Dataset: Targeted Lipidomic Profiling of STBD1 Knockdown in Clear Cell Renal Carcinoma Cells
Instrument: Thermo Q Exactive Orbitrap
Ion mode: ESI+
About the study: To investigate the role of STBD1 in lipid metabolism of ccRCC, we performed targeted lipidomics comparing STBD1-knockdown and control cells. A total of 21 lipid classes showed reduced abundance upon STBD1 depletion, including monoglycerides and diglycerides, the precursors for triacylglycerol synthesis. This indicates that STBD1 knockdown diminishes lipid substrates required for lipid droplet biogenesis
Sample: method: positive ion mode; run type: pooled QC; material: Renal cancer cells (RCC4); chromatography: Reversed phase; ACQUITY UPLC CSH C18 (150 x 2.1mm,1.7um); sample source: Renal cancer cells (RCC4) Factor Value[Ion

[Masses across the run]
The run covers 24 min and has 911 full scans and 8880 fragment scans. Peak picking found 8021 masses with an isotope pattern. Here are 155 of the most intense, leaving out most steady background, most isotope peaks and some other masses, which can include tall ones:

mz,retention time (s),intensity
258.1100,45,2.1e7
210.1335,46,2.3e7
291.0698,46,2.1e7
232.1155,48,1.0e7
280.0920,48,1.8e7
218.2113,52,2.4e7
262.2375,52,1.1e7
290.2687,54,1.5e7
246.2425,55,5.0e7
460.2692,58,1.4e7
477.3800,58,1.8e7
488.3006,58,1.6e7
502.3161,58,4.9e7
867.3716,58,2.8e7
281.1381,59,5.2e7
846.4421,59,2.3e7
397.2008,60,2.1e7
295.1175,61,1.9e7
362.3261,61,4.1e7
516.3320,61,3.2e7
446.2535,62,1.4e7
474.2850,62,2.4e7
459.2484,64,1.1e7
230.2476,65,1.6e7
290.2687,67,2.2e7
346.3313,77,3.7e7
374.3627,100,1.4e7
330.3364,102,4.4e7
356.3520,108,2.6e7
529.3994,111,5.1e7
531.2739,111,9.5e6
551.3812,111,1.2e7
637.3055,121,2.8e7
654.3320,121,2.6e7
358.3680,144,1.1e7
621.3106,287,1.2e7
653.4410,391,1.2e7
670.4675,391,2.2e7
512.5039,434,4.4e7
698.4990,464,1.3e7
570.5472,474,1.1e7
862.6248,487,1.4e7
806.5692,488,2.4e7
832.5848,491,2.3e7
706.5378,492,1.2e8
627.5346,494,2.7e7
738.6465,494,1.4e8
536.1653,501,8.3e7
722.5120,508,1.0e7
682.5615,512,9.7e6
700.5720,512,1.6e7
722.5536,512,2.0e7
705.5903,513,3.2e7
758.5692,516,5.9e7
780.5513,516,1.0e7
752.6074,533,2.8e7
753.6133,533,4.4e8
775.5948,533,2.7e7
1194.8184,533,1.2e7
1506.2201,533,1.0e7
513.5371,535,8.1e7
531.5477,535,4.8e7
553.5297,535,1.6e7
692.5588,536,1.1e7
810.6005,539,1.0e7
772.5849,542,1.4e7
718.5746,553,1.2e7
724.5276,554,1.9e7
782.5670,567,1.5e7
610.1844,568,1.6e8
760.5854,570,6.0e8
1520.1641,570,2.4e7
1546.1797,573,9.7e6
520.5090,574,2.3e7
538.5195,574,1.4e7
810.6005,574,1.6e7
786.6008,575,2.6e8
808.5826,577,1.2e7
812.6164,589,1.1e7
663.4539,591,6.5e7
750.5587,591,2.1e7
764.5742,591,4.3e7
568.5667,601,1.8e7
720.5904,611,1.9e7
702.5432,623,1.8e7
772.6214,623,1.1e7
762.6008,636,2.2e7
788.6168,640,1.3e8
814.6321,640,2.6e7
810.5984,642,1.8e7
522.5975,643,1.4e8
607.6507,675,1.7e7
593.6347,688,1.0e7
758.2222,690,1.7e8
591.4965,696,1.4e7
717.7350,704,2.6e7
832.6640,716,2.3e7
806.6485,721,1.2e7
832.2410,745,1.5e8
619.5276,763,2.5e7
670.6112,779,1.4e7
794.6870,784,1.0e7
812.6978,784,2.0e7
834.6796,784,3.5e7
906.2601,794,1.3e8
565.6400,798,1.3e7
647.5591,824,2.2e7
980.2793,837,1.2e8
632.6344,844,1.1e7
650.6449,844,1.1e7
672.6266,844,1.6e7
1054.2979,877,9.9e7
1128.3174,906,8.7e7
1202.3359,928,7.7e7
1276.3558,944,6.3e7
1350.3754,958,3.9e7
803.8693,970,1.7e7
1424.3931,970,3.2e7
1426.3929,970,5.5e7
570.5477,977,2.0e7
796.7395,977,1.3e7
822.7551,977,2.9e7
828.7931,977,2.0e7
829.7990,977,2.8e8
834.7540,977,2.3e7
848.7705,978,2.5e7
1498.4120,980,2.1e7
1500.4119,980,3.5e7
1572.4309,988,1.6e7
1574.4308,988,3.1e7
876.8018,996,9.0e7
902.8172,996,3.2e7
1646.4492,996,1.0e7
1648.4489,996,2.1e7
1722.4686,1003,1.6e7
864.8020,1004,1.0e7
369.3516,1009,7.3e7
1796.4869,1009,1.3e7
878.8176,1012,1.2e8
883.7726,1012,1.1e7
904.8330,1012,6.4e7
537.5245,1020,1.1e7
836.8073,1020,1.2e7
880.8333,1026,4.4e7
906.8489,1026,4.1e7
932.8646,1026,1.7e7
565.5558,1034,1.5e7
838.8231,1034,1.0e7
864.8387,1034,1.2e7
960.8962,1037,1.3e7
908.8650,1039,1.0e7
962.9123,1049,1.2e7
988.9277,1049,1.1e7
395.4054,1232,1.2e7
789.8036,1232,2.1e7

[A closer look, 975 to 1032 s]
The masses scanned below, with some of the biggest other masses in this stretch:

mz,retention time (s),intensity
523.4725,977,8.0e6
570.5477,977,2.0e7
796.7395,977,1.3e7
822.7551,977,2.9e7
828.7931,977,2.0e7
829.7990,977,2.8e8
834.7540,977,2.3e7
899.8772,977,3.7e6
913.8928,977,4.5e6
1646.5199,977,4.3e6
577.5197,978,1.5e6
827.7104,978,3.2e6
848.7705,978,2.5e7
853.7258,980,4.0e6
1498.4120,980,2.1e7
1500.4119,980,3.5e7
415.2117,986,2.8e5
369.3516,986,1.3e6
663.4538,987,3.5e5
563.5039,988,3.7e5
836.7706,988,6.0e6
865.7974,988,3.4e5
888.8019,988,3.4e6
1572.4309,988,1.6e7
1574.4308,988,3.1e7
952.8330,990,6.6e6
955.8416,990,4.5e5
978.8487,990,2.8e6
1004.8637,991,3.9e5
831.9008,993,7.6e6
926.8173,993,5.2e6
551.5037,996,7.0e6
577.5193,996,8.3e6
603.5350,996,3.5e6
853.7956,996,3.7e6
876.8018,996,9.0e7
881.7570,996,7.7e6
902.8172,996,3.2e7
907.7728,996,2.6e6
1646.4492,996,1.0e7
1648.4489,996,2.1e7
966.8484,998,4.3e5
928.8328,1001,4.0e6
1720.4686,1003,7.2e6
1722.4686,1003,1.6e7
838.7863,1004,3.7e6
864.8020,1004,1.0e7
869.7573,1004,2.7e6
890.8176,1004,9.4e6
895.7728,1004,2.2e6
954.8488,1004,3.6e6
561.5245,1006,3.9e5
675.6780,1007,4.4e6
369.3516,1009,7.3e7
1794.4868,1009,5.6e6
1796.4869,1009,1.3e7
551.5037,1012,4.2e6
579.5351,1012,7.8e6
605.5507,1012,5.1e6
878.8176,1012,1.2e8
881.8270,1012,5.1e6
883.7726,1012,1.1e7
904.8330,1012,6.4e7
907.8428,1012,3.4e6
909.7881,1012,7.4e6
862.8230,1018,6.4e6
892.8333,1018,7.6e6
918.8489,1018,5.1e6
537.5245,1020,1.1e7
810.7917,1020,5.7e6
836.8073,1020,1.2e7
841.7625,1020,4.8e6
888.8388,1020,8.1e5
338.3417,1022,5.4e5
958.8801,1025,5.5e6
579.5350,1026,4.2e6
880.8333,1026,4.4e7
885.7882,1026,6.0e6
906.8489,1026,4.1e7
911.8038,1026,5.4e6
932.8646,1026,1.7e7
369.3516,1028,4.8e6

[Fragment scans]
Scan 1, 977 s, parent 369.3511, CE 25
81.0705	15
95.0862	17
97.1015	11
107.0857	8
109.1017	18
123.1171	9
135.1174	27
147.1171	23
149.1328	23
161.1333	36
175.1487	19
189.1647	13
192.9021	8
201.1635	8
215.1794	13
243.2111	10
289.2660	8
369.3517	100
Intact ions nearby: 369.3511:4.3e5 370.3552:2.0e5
Composition C27H45+; not identified further. Confidence 1.00. Likely class: Steroids and steroid derivatives.
Peak formulas, by exact mass: 369.3517: C27H45+ (precursor); 243.2111: C18H27+ (loss of C9H18); 189.1647: C14H21+ (loss of C13H24); 175.1487: C13H19+ (loss of C14H26); 161.1333: C12H17+; 149.1328: C11H17+; 147.1171: C11H15+; 135.1174: C10H15+; 123.1171: C9H15+; 109.1017: C8H13+; 107.0857: C8H11+; 97.1015: C7H13+; 95.0862: C7H11+; 81.0705: C6H9+

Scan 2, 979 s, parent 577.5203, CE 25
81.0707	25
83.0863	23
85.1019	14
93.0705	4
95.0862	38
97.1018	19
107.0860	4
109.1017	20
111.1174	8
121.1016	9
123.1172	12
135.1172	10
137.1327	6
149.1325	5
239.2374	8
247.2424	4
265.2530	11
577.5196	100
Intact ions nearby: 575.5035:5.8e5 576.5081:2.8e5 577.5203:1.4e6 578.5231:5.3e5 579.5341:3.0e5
Composition C37H69O4+; not identified further. Confidence 1.00. Likely class: Glycerolipids.
Peak formulas, by exact mass: 577.5196: C37H69O4+ (precursor); 265.2530: C18H33O+; 247.2424: C18H31+; 239.2374: C16H31O+; 149.1325: C11H17+; 137.1327: C10H17+; 135.1172: C10H15+; 123.1172: C9H15+; 121.1016: C9H13+; 111.1174: C8H15+; 109.1017: C8H13+; 107.0860: C8H11+; 97.1018: C7H13+; 95.0862: C7H11+; 93.0705: C7H9+; 85.1019: C6H13+; 83.0863: C6H11+; 81.0707: C6H9+

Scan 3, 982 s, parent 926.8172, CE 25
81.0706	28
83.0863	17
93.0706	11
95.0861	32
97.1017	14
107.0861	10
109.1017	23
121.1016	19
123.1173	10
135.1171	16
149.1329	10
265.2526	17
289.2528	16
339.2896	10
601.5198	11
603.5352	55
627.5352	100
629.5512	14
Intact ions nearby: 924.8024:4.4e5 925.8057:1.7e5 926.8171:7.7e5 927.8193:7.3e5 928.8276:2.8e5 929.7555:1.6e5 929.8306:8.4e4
Lipid: TG 56:5 (C59H104O6, [M+NH4]+).
Peak formulas, by exact mass: 149.1329: C11H17+; 135.1171: C10H15+; 123.1173: C9H15+; 121.1016: C9H13+; 109.1017: C8H13+; 107.0861: C8H11+; 97.1017: C7H13+; 95.0861: C7H11+; 93.0706: C7H9+; 83.0863: C6H11+; 81.0706: C6H9+

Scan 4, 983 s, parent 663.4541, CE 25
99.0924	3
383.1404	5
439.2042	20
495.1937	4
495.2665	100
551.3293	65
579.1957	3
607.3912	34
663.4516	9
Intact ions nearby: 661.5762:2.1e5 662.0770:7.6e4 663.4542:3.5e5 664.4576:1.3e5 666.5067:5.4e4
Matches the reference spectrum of Tris(2,4-di-tert-butylphenyl)phosphate. Formula C42H63O4P, ion [M+H]+, structure CC(C)(C)c1ccc(OP(=O)(Oc2ccc(C(C)(C)C)cc2C(C)(C)C)Oc2ccc(C(C)(C)C)cc2C(C)(C)C)c(C(C)(C)C)c1.
Peak formulas, by exact mass: 663.4516: C42H64O4P+ (precursor); 551.3293: C34H48O4P+ (loss of C8H16); 439.2042: C26H32O4P+

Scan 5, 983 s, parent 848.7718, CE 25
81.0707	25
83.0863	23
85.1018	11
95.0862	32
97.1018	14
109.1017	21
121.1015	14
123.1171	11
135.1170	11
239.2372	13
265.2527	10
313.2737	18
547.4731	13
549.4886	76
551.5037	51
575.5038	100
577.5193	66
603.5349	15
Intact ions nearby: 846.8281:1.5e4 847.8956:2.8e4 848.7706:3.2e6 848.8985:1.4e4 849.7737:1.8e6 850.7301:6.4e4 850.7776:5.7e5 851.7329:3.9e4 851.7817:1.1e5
[M+NH4]+ of TG 50:2, C53H98O6 (rule-based lipid annotation).
Peak formulas, by exact mass: 549.4886: C35H65O4+; 547.4731: C35H63O4+; 239.2372: C16H31O+; 135.1170: C10H15+; 123.1171: C9H15+; 121.1015: C9H13+; 109.1017: C8H13+; 97.1018: C7H13+; 95.0862: C7H11+; 85.1018: C6H13+; 83.0863: C6H11+; 81.0707: C6H9+

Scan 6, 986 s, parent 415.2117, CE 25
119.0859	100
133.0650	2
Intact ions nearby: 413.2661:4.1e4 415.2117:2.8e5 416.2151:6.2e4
Composition C24H31O6+; not identified further. Confidence 0.92.
Peak formulas, by exact mass: 119.0859: C9H11+
Chance of each structure: 27% Schizandrin, COc1cc2c(c(OC)c1OC)-c1c(cc(OC)c(OC)c1OC)CC(C)(O)C(C)C2 as [M+H-H2O]+; 3% CCc1ccc(C2OC3COC(c4ccc(CC)cc4)OC3C(C(O)CO)O2)cc1 as [M+H]+; 70% not listed

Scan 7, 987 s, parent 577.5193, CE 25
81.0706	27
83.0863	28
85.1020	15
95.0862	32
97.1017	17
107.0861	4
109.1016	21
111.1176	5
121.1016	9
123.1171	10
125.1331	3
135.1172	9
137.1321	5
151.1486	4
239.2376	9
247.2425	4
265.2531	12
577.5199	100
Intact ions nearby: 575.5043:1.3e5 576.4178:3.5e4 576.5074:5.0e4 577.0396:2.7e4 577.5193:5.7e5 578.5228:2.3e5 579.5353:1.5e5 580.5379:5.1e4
Composition C37H69O4+; not identified further. Confidence 1.00. Likely class: Glycerolipids.
Peak formulas, by exact mass: 577.5199: C37H69O4+ (precursor); 265.2531: C18H33O+; 247.2425: C18H31+; 239.2376: C16H31O+; 151.1486: C11H19+; 135.1172: C10H15+; 125.1331: C9H17+; 123.1171: C9H15+; 121.1016: C9H13+; 111.1176: C8H15+; 109.1016: C8H13+; 107.0861: C8H11+; 97.1017: C7H13+; 95.0862: C7H11+; 85.1020: C6H13+; 83.0863: C6H11+; 81.0706: C6H9+

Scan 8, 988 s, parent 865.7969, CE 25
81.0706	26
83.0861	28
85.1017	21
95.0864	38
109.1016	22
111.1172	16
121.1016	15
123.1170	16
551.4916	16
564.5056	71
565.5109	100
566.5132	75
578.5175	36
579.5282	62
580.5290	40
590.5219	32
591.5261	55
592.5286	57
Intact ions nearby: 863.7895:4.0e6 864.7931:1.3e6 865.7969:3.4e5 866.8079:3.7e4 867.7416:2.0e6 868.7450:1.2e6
Composition C53H105N2O6+; not identified further. This ion alone may not settle the call.

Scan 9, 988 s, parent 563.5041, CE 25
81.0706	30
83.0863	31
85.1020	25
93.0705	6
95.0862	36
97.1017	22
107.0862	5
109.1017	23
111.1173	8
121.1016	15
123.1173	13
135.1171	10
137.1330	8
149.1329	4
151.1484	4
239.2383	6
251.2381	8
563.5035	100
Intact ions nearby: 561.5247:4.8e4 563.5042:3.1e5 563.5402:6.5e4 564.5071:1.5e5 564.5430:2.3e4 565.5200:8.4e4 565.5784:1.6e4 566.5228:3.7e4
Composition C36H67O4+; not identified further. Confidence 0.99. Likely class: Glycerolipids.
Peak formulas, by exact mass: 563.5035: C36H67O4+ (precursor); 251.2381: C17H31O+; 239.2383: C16H31O+; 151.1484: C11H19+; 149.1329: C11H17+; 137.1330: C10H17+; 135.1171: C10H15+; 123.1173: C9H15+; 121.1016: C9H13+; 111.1173: C8H15+; 109.1017: C8H13+; 107.0862: C8H11+; 97.1017: C7H13+; 95.0862: C7H11+; 93.0705: C7H9+; 85.1020: C6H13+; 83.0863: C6H11+; 81.0706: C6H9+

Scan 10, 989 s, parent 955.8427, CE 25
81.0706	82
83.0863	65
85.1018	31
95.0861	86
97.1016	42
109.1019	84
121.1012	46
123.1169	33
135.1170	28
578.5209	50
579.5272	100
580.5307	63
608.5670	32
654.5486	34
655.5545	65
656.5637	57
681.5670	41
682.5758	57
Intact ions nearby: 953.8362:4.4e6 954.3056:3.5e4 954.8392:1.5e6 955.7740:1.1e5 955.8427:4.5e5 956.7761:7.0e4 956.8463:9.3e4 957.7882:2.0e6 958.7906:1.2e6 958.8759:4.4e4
Composition C60H111N2O6+; not identified further. This ion alone may not settle the call. Confidence 0.96.
Peak formulas, by exact mass: 656.5637: C42H74NO4+; 655.5545: C42H73NO4+•; 654.5486: C42H72NO4+; 608.5670: C41H72N2O+•; 579.5272: C39H67N2O+; 578.5209: C39H66N2O+•; 135.1170: C10H15+; 123.1169: C9H15+; 121.1012: C9H13+; 109.1019: C8H13+; 97.1016: C7H13+; 95.0861: C7H11+; 85.1018: C6H13+; 83.0863: C6H11+; 81.0706: C6H9+

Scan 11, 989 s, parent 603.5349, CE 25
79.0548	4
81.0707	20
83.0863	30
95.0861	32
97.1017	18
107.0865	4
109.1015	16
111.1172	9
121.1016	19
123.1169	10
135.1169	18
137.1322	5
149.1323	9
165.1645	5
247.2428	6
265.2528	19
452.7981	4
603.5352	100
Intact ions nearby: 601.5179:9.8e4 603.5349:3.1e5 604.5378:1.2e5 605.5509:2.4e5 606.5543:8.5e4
Composition C39H71O4+; not identified further. Confidence 1.00.
Peak formulas, by exact mass: 603.5352: C39H71O4+ (precursor); 247.2428: C18H31+; 165.1645: C12H21+; 149.1323: C11H17+; 137.1322: C10H17+; 135.1169: C10H15+; 123.1169: C9H15+; 121.1016: C9H13+; 111.1172: C8H15+; 109.1015: C8H13+; 107.0865: C8H11+; 97.1017: C7H13+; 95.0861: C7H11+; 83.0863: C6H11+; 81.0707: C6H9+; 79.0548: C6H7+

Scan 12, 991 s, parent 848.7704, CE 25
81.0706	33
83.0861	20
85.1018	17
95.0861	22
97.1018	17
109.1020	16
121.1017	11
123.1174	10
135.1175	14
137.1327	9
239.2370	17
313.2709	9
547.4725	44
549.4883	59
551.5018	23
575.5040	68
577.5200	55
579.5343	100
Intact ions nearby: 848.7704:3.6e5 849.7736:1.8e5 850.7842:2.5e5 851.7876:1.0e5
[M+NH4]+ of TG 50:2, C53H98O6 (rule-based lipid annotation).
Peak formulas, by exact mass: 577.5200: C37H69O4+; 137.1327: C10H17+; 135.1175: C10H15+; 123.1174: C9H15+; 121.1017: C9H13+; 109.1020: C8H13+; 97.1018: C7H13+; 95.0861: C7H11+; 85.1018: C6H13+; 83.0861: C6H11+; 81.0706: C6H9+

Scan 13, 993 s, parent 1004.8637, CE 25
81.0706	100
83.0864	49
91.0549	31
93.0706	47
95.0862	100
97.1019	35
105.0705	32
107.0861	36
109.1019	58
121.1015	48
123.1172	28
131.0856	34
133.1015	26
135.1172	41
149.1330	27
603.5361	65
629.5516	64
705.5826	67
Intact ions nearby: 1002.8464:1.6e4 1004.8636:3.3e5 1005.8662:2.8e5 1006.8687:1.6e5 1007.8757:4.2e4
Level 3: TG 62:8 | C65H110O6 | [M+NH4]+.
Peak formulas, by exact mass: 629.5516: C41H73O4+; 603.5361: C39H71O4+; 149.1330: C11H17+; 135.1172: C10H15+; 133.1015: C10H13+; 131.0856: C10H11+; 123.1172: C9H15+; 121.1015: C9H13+; 109.1019: C8H13+; 107.0861: C8H11+; 105.0705: C8H9+; 97.1019: C7H13+; 95.0862: C7H11+; 93.0706: C7H9+; 91.0549: C7H7+; 83.0864: C6H11+; 81.0706: C6H9+

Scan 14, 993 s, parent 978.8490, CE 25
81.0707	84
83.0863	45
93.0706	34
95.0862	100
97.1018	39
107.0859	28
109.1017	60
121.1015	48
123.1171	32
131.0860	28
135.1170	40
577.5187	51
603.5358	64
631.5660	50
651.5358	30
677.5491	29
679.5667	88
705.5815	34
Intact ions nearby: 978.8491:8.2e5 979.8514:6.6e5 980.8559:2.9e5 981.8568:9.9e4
Composition C63H112NO6+; not identified further. Confidence 0.99. Likely class: Glycerolipids.
Peak formulas, by exact mass: 651.5358: C43H71O4+; 603.5358: C39H71O4+; 135.1170: C10H15+; 131.0860: C10H11+; 123.1171: C9H15+; 121.1015: C9H13+; 109.1017: C8H13+; 107.0859: C8H11+; 97.1018: C7H13+; 95.0862: C7H11+; 93.0706: C7H9+; 83.0863: C6H11+; 81.0707: C6H9+

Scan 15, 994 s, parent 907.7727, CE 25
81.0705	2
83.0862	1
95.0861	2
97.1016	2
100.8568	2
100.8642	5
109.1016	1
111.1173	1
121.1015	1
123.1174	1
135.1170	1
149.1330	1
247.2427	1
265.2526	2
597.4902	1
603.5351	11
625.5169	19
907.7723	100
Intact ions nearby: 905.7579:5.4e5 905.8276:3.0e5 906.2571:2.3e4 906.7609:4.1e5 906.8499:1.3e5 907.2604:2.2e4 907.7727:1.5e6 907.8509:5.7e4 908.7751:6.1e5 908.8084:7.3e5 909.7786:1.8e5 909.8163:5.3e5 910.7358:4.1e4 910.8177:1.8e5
[M+Na]+ of C57H104O6. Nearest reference: TG 54:3; the fit is partial. Only the total of carbons and double bonds is known. Belongs to triacylglycerol.
Peak formulas, by exact mass: 907.7723: C57H104NaO6+ (precursor); 603.5351: C37H72NaO4+; 247.2427: C18H31+; 149.1330: C11H17+; 135.1170: C10H15+; 123.1174: C9H15+; 121.1015: C9H13+; 111.1173: C8H15+; 109.1016: C8H13+; 97.1016: C7H13+; 95.0861: C7H11+; 83.0862: C6H11+; 81.0705: C6H9+

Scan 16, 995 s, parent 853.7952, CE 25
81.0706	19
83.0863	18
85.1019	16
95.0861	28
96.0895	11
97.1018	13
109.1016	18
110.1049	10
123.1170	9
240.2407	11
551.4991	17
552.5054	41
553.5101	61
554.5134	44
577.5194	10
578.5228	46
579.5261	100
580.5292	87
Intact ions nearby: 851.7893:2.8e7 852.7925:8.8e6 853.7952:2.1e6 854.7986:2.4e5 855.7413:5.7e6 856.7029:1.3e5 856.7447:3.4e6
Composition C52H105N2O6+; not identified further. This ion alone may not settle the call. Confidence 0.94.
Peak formulas, by exact mass: 577.5194: C32H69N2O6+; 123.1170: C9H15+; 109.1016: C8H13+; 97.1018: C7H13+; 95.0861: C7H11+; 85.1019: C6H13+; 83.0863: C6H11+; 81.0706: C6H9+

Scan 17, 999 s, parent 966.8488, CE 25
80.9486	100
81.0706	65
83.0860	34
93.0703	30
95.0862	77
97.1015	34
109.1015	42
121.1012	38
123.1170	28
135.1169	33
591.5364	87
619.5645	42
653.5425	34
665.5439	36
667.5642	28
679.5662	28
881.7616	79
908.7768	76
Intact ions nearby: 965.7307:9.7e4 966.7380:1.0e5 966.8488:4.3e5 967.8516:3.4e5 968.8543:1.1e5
Composition C62H112NO6+; not identified further. Confidence 0.94. Likely class: Glycerolipids.
Peak formulas, by exact mass: 908.7768: C58H102NO6+ (loss of C4H10); 881.7616: C57H101O6+ (loss of C5H11N); 653.5425: C42H71NO4+•; 591.5364: C38H71O4+; 135.1169: C10H15+; 123.1170: C9H15+; 121.1012: C9H13+; 109.1015: C8H13+; 97.1015: C7H13+; 95.0862: C7H11+; 93.0703: C7H9+; 83.0860: C6H11+; 81.0706: C6H9+

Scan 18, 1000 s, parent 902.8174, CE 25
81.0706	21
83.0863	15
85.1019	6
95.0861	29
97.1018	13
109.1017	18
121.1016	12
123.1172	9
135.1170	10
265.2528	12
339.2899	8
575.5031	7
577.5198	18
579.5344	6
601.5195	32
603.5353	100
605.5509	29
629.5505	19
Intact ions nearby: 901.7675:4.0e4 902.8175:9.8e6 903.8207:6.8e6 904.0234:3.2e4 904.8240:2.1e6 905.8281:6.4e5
Appears at about the same time as scan 15, and the two masses fit one molecule, C57H104O6, as [M+Na]+ there and [M+NH4]+ here. [M+NH4]+ of TG 54:3, C57H104O6 (rule-based lipid annotation).
Peak formulas, by exact mass: 339.2899: C21H39O3+; 135.1170: C10H15+; 123.1172: C9H15+; 121.1016: C9H13+; 109.1017: C8H13+; 97.1018: C7H13+; 95.0861: C7H11+; 85.1019: C6H13+; 83.0863: C6H11+; 81.0706: C6H9+

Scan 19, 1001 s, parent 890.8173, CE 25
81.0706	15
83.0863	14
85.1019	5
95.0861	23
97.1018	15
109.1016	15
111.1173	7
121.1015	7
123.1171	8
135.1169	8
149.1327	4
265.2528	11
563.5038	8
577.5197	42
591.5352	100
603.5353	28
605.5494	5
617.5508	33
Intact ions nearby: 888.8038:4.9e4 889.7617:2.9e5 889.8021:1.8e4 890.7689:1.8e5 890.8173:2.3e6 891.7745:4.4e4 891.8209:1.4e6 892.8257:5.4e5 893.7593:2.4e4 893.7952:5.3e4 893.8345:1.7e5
Lipid: TG 53:2 (C56H104O6, [M+NH4]+).
Peak formulas, by exact mass: 149.1327: C11H17+; 135.1169: C10H15+; 123.1171: C9H15+; 121.1015: C9H13+; 111.1173: C8H15+; 109.1016: C8H13+; 97.1018: C7H13+; 95.0861: C7H11+; 85.1019: C6H13+; 83.0863: C6H11+; 81.0706: C6H9+

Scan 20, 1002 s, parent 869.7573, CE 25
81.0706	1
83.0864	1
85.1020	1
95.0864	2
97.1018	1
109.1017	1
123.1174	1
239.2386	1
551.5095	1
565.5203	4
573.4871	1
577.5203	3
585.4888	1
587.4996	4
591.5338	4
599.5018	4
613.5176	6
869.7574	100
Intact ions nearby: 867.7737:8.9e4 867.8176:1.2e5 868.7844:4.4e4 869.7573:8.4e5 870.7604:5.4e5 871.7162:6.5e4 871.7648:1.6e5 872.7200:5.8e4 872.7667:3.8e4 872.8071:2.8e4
Likely formula C54H102O6 ([M+Na]+, ion C54H102NaO6+). Confidence 0.90.
Peak formulas, by exact mass: 869.7574: C54H102NaO6+ (precursor); 613.5176: C38H70NaO4+; 591.5338: C36H72NaO4+; 585.4888: C36H66NaO4+; 573.4871: C35H66NaO4+; 239.2386: C16H31O+; 123.1174: C9H15+; 109.1017: C8H13+; 97.1018: C7H13+; 95.0864: C7H11+; 85.1020: C6H13+; 83.0864: C6H11+; 81.0706: C6H9+

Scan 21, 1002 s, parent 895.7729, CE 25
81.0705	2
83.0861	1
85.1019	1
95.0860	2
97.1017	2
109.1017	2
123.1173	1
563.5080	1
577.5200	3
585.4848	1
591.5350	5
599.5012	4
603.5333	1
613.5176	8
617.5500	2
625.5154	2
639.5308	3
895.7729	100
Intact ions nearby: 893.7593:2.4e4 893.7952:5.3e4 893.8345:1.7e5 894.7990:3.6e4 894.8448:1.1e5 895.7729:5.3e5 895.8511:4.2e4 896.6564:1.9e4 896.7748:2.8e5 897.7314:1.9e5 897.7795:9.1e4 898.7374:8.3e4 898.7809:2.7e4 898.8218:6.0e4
Elutes with scan 19, and the two masses fit one molecule, C56H104O6, as [M+NH4]+ there and [M+Na]+ here. The ion is then C56H104NaO6+.
Peak formulas, by exact mass: 895.7729: C56H104NaO6+ (precursor); 617.5500: C38H74NaO4+; 613.5176: C38H70NaO4+; 603.5333: C37H72NaO4+; 591.5350: C36H72NaO4+; 563.5080: C36H67O4+; 123.1173: C9H15+; 109.1017: C8H13+; 97.1017: C7H13+; 95.0860: C7H11+; 85.1019: C6H13+; 83.0861: C6H11+; 81.0705: C6H9+

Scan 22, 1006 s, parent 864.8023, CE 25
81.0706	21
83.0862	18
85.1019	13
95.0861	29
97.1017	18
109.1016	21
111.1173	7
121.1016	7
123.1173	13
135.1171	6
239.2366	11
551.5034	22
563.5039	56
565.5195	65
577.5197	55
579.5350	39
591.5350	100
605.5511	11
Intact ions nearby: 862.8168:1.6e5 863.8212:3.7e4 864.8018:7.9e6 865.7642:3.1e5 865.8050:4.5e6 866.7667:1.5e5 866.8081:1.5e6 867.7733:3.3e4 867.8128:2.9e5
Appears at about the same time as scan 20, and together they fit one molecule, C54H102O6, as [M+Na]+ there and [M+NH4]+ here. [M+NH4]+ of TG 51:1, C54H102O6 (rule-based lipid annotation).
Peak formulas, by exact mass: 135.1171: C10H15+; 123.1173: C9H15+; 121.1016: C9H13+; 111.1173: C8H15+; 109.1016: C8H13+; 97.1017: C7H13+; 95.0861: C7H11+; 85.1019: C6H13+; 83.0862: C6H11+; 81.0706: C6H9+

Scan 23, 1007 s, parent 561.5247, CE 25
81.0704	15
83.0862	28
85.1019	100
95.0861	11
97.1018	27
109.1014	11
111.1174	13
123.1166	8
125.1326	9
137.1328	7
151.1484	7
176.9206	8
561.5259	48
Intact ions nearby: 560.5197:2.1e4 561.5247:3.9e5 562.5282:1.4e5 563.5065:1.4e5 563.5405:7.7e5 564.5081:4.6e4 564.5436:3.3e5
Best ion formula, uncertain: C37H69O3+. Confidence 0.50.
Peak formulas, by exact mass: 561.5259: C37H69O3+ (precursor); 151.1484: C11H19+; 137.1328: C10H17+; 125.1326: C9H17+; 123.1166: C9H15+; 111.1174: C8H15+; 109.1014: C8H13+; 97.1018: C7H13+; 95.0861: C7H11+; 85.1019: C6H13+; 83.0862: C6H11+; 81.0704: C6H9+

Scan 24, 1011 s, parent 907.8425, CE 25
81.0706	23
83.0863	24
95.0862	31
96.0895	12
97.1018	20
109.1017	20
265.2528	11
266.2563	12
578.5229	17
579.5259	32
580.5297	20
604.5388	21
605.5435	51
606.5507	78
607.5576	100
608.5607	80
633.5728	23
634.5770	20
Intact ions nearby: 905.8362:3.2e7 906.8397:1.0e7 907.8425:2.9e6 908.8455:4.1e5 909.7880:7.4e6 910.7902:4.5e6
Composition C56H111N2O6+; not identified further. This ion alone may not settle the call. Confidence 0.95.
Peak formulas, by exact mass: 633.5728: C40H75NO4+•; 606.5507: C38H72NO4+; 109.1017: C8H13+; 97.1018: C7H13+; 95.0862: C7H11+; 83.0863: C6H11+; 81.0706: C6H9+

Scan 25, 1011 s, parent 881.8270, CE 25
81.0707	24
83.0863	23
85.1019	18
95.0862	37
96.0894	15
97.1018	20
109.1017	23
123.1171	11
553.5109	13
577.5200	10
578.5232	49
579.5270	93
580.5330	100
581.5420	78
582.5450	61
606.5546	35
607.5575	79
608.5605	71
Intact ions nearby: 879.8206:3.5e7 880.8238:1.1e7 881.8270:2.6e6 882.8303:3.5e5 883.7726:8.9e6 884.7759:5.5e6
Composition C54H109N2O6+; not identified further. This ion alone may not settle the call. Confidence 0.95.
Peak formulas, by exact mass: 580.5330: C36H70NO4+; 123.1171: C9H15+; 109.1017: C8H13+; 97.1018: C7H13+; 95.0862: C7H11+; 85.1019: C6H13+; 83.0863: C6H11+; 81.0707: C6H9+

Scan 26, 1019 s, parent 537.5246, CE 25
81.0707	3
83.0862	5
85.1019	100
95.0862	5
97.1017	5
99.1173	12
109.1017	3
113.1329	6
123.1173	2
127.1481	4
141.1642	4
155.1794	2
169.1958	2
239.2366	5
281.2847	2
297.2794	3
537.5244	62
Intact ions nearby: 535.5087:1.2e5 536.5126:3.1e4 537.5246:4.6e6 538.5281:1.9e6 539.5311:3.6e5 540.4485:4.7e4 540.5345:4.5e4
Ranked ion formulas (unconfirmed): C35H69O3+, score 0.87. If right, neutral C35H68O3, [M+H]+. Assuming C35H69O3+: assigned product ions: 113.1329 C8H17+, 99.1173 C7H15+, 97.1017 C7H13+, 95.0862 C7H11+, 85.1019 C6H13+, 83.0862 C6H11+.

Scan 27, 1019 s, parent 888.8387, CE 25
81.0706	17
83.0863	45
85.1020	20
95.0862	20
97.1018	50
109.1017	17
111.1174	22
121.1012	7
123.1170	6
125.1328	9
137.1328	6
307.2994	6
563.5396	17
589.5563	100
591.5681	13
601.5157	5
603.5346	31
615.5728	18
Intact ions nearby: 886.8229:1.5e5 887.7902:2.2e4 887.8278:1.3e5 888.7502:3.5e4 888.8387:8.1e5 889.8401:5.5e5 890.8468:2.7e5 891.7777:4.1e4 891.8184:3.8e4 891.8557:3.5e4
Likely formula C57H106O5 ([M+NH4]+, ion C57H110NO5+). Confidence 0.97. Likely class: Glycerolipids.
Peak formulas, by exact mass: 615.5728: C41H75O3+; 589.5563: C39H73O3+; 137.1328: C10H17+; 125.1328: C9H17+; 123.1170: C9H15+; 121.1012: C9H13+; 111.1174: C8H15+; 109.1017: C8H13+; 97.1018: C7H13+; 95.0862: C7H11+; 85.1020: C6H13+; 83.0863: C6H11+; 81.0706: C6H9+

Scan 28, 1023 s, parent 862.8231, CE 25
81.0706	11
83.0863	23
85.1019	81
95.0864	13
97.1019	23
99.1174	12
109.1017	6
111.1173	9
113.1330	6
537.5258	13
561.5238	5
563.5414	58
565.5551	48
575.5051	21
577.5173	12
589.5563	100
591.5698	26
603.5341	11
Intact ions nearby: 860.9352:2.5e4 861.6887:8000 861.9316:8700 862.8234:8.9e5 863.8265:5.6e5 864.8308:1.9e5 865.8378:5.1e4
Best ion formula, uncertain: C55H108NO5+.
Peak formulas, by exact mass: 589.5563: C39H73O3+; 563.5414: C37H71O3+; 537.5258: C35H69O3+; 113.1330: C8H17+; 111.1173: C8H15+; 109.1017: C8H13+; 99.1174: C7H15+; 97.1019: C7H13+; 95.0864: C7H11+; 85.1019: C6H13+; 83.0863: C6H11+; 81.0706: C6H9+

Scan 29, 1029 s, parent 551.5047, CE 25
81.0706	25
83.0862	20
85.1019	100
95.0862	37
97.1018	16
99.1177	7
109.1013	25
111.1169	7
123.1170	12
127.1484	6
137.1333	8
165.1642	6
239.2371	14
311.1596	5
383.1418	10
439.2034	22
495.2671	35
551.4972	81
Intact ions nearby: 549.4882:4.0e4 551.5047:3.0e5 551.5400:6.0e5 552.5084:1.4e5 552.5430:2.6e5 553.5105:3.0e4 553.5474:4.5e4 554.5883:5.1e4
Fragments with one fitting formula: 165.1642 C12H21+, 137.1333 C10H17+, 127.1484 C9H19+, 123.1170 C9H15+, 111.1169 C8H15+, 109.1013 C8H13+, 99.1177 C7H15+, 97.1018 C7H13+, 95.0862 C7H11+, 85.1019 C6H13+, 83.0862 C6H11+, 81.0706 C6H9+. The spectrum may be mixed.

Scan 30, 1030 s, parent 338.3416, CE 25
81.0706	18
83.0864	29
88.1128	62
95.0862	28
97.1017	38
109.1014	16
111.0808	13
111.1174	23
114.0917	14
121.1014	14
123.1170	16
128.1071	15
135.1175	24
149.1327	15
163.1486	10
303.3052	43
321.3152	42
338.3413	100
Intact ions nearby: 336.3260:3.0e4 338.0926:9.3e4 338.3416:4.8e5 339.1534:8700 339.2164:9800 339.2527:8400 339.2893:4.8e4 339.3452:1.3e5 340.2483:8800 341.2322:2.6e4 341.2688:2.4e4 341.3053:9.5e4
Precursor loses H2O + NH3 to 303.3052. Fragments with one fitting formula: 135.1175 C10H15+, 123.1170 C9H15+, 121.1014 C9H13+, 114.0917 C6H12NO+, 111.1174 C8H15+, 111.0808 C7H11O+, 109.1014 C8H13+, 97.1017 C7H13+, 95.0862 C7H11+, 88.1128 C5H14N+, 83.0864 C6H11+, 81.0706 C6H9+.

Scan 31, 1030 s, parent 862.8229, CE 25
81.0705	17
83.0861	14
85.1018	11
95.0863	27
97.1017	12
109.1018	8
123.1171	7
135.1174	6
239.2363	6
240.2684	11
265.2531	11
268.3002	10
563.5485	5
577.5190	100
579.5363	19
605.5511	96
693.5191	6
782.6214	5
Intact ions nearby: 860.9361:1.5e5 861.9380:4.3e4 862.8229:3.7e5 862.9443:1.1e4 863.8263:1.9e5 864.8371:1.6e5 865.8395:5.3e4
Best ion formula, uncertain: C55H108NO5+.

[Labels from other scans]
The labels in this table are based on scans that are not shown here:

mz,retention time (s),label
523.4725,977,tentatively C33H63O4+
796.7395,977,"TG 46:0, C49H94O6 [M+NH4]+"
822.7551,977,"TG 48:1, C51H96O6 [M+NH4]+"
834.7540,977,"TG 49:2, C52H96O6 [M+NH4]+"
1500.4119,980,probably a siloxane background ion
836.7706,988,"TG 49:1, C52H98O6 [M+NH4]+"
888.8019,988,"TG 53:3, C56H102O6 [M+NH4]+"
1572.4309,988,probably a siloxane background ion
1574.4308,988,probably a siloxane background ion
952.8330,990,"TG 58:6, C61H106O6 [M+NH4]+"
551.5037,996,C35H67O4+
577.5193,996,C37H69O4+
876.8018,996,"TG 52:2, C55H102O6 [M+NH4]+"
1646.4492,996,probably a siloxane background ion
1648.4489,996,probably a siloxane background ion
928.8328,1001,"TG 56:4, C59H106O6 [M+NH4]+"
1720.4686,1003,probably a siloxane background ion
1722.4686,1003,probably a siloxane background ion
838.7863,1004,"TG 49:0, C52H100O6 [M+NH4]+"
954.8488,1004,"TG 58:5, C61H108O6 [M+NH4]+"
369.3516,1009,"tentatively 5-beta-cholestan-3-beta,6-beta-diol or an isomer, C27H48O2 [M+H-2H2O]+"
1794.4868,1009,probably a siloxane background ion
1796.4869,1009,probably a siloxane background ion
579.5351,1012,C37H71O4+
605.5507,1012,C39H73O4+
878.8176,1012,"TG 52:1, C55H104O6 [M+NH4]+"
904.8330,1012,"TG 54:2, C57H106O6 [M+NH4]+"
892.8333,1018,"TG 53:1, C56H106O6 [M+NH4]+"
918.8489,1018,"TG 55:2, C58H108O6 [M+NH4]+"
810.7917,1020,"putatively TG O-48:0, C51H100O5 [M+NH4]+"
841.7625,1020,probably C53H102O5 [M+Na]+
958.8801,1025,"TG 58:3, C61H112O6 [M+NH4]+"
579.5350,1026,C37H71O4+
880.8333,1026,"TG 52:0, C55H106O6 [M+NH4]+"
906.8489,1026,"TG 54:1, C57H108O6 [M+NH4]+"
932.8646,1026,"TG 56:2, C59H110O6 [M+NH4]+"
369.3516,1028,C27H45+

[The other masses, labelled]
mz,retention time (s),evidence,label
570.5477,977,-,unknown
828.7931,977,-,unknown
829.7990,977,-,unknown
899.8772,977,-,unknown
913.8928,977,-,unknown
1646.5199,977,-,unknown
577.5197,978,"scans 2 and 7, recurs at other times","C37H69O4+ (perhaps background, or a peak's tail)"
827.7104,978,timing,probably [M+Na]+ of the molecule that gives 822.7551 (TG 48:1)
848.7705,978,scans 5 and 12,"TG 50:2, C53H98O6 [M+NH4]+"
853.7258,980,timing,probably [M+Na]+ of the molecule that gives 848.7705 (TG 50:2)
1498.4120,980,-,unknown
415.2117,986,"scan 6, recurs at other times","C24H31O6+ (perhaps background, or a peak's tail)"
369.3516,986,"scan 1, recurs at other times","C27H45+ (perhaps background, or a peak's tail)"
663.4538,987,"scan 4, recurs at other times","putatively Tris(2,4-di-tert-butylphenyl)phosphate, C42H63O4P [M+H]+, usually a lab contaminant (perhaps background, or a peak's tail)"
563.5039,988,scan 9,C36H67O4+
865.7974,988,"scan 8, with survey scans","probably an isotope peak of 862.7863, and not the ion that its scan alone suggests"
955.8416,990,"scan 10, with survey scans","probably an isotope peak of 952.8330, and not the ion that its scan alone suggests"
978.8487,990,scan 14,C63H112NO6+
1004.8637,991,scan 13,"TG 62:8, C65H110O6 [M+NH4]+"
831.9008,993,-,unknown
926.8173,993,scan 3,"TG 56:5, C59H104O6 [M+NH4]+"
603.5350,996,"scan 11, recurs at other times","C39H71O4+ (perhaps background, or a peak's tail)"
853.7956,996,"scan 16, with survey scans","probably an isotope peak of 850.7861, and not the ion that its scan alone suggests"
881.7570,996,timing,probably [M+Na]+ of the molecule that gives 876.8018 (TG 52:2)
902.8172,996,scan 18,"TG 54:3, C57H104O6 [M+NH4]+"
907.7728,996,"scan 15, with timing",probably [M+Na]+ of the molecule that gives 902.8172 (TG 54:3)
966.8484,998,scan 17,C62H112NO6+
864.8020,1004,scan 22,"TG 51:1, C54H102O6 [M+NH4]+"
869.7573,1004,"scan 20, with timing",probably [M+Na]+ of the molecule that gives 864.8020 (TG 51:1)
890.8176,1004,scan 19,"TG 53:2, C56H104O6 [M+NH4]+"
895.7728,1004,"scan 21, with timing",probably [M+Na]+ of the molecule that gives 890.8176 (TG 53:2)
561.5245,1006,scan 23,tentatively C37H69O3+
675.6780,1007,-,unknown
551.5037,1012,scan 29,unknown
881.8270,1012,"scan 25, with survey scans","probably an isotope peak of 878.8176, and not the ion that its scan alone suggests"
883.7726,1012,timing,probably [M+Na]+ of the molecule that gives 878.8176 (TG 52:1)
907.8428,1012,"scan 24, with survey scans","probably an isotope peak of 904.8330, and not the ion that its scan alone suggests"
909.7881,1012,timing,probably [M+Na]+ of the molecule that gives 904.8330 (TG 54:2)
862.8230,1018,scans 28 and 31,tentatively C55H108NO5+
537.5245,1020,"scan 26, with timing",probably an in-source fragment of the molecule that gives 862.8230 (tentatively C55H108NO5+)
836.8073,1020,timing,probably [M+NH4]+ of the molecule that gives 841.7625 (C53H102O5)
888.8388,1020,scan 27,probably C57H106O5 [M+NH4]+
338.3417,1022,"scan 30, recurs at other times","unknown (perhaps background, or a peak's tail)"
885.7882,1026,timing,probably [M+Na]+ of the molecule that gives 880.8333 (TG 52:0)
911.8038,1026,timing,probably [M+Na]+ of the molecule that gives 906.8489 (TG 54:1)

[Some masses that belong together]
- At 977 s, 2 masses probably come from one molecule, TG 48:1 (C51H96O6): 822.7551 [M+NH4]+ and 827.7104 [M+Na]+.
- At 978 s, 2 masses probably come from one molecule, TG 50:2 (C53H98O6): 848.7705 [M+NH4]+ and 853.7258 [M+Na]+.
- At 996 s, 2 masses probably come from one molecule, TG 54:3 (C57H104O6): 902.8172 [M+NH4]+ and 907.7728 [M+Na]+.
- At 996 s, 2 masses probably come from one molecule, TG 52:2 (C55H102O6): 876.8018 [M+NH4]+ and 881.7570 [M+Na]+.
- At 1004 s, 2 masses probably come from one molecule, TG 51:1 (C54H102O6): 864.8020 [M+NH4]+ and 869.7573 [M+Na]+.
- At 1004 s, 2 masses probably come from one molecule, TG 53:2 (C56H104O6): 890.8176 [M+NH4]+ and 895.7728 [M+Na]+.
- At 1012 s, 2 masses probably come from one molecule, TG 52:1 (C55H104O6): 878.8176 [M+NH4]+ and 883.7726 [M+Na]+.
- At 1012 s, 2 masses probably come from one molecule, TG 54:2 (C57H106O6): 904.8330 [M+NH4]+ and 909.7881 [M+Na]+.
- At 1020 s, 2 masses probably come from one molecule, C53H102O5: 841.7625 [M+Na]+ and 836.8073 [M+NH4]+.
- At 1026 s, 2 masses probably come from one molecule, TG 52:0 (C55H106O6): 880.8333 [M+NH4]+ and 885.7882 [M+Na]+.
- At 1026 s, 2 masses probably come from one molecule, TG 54:1 (C57H108O6): 906.8489 [M+NH4]+ and 911.8038 [M+Na]+.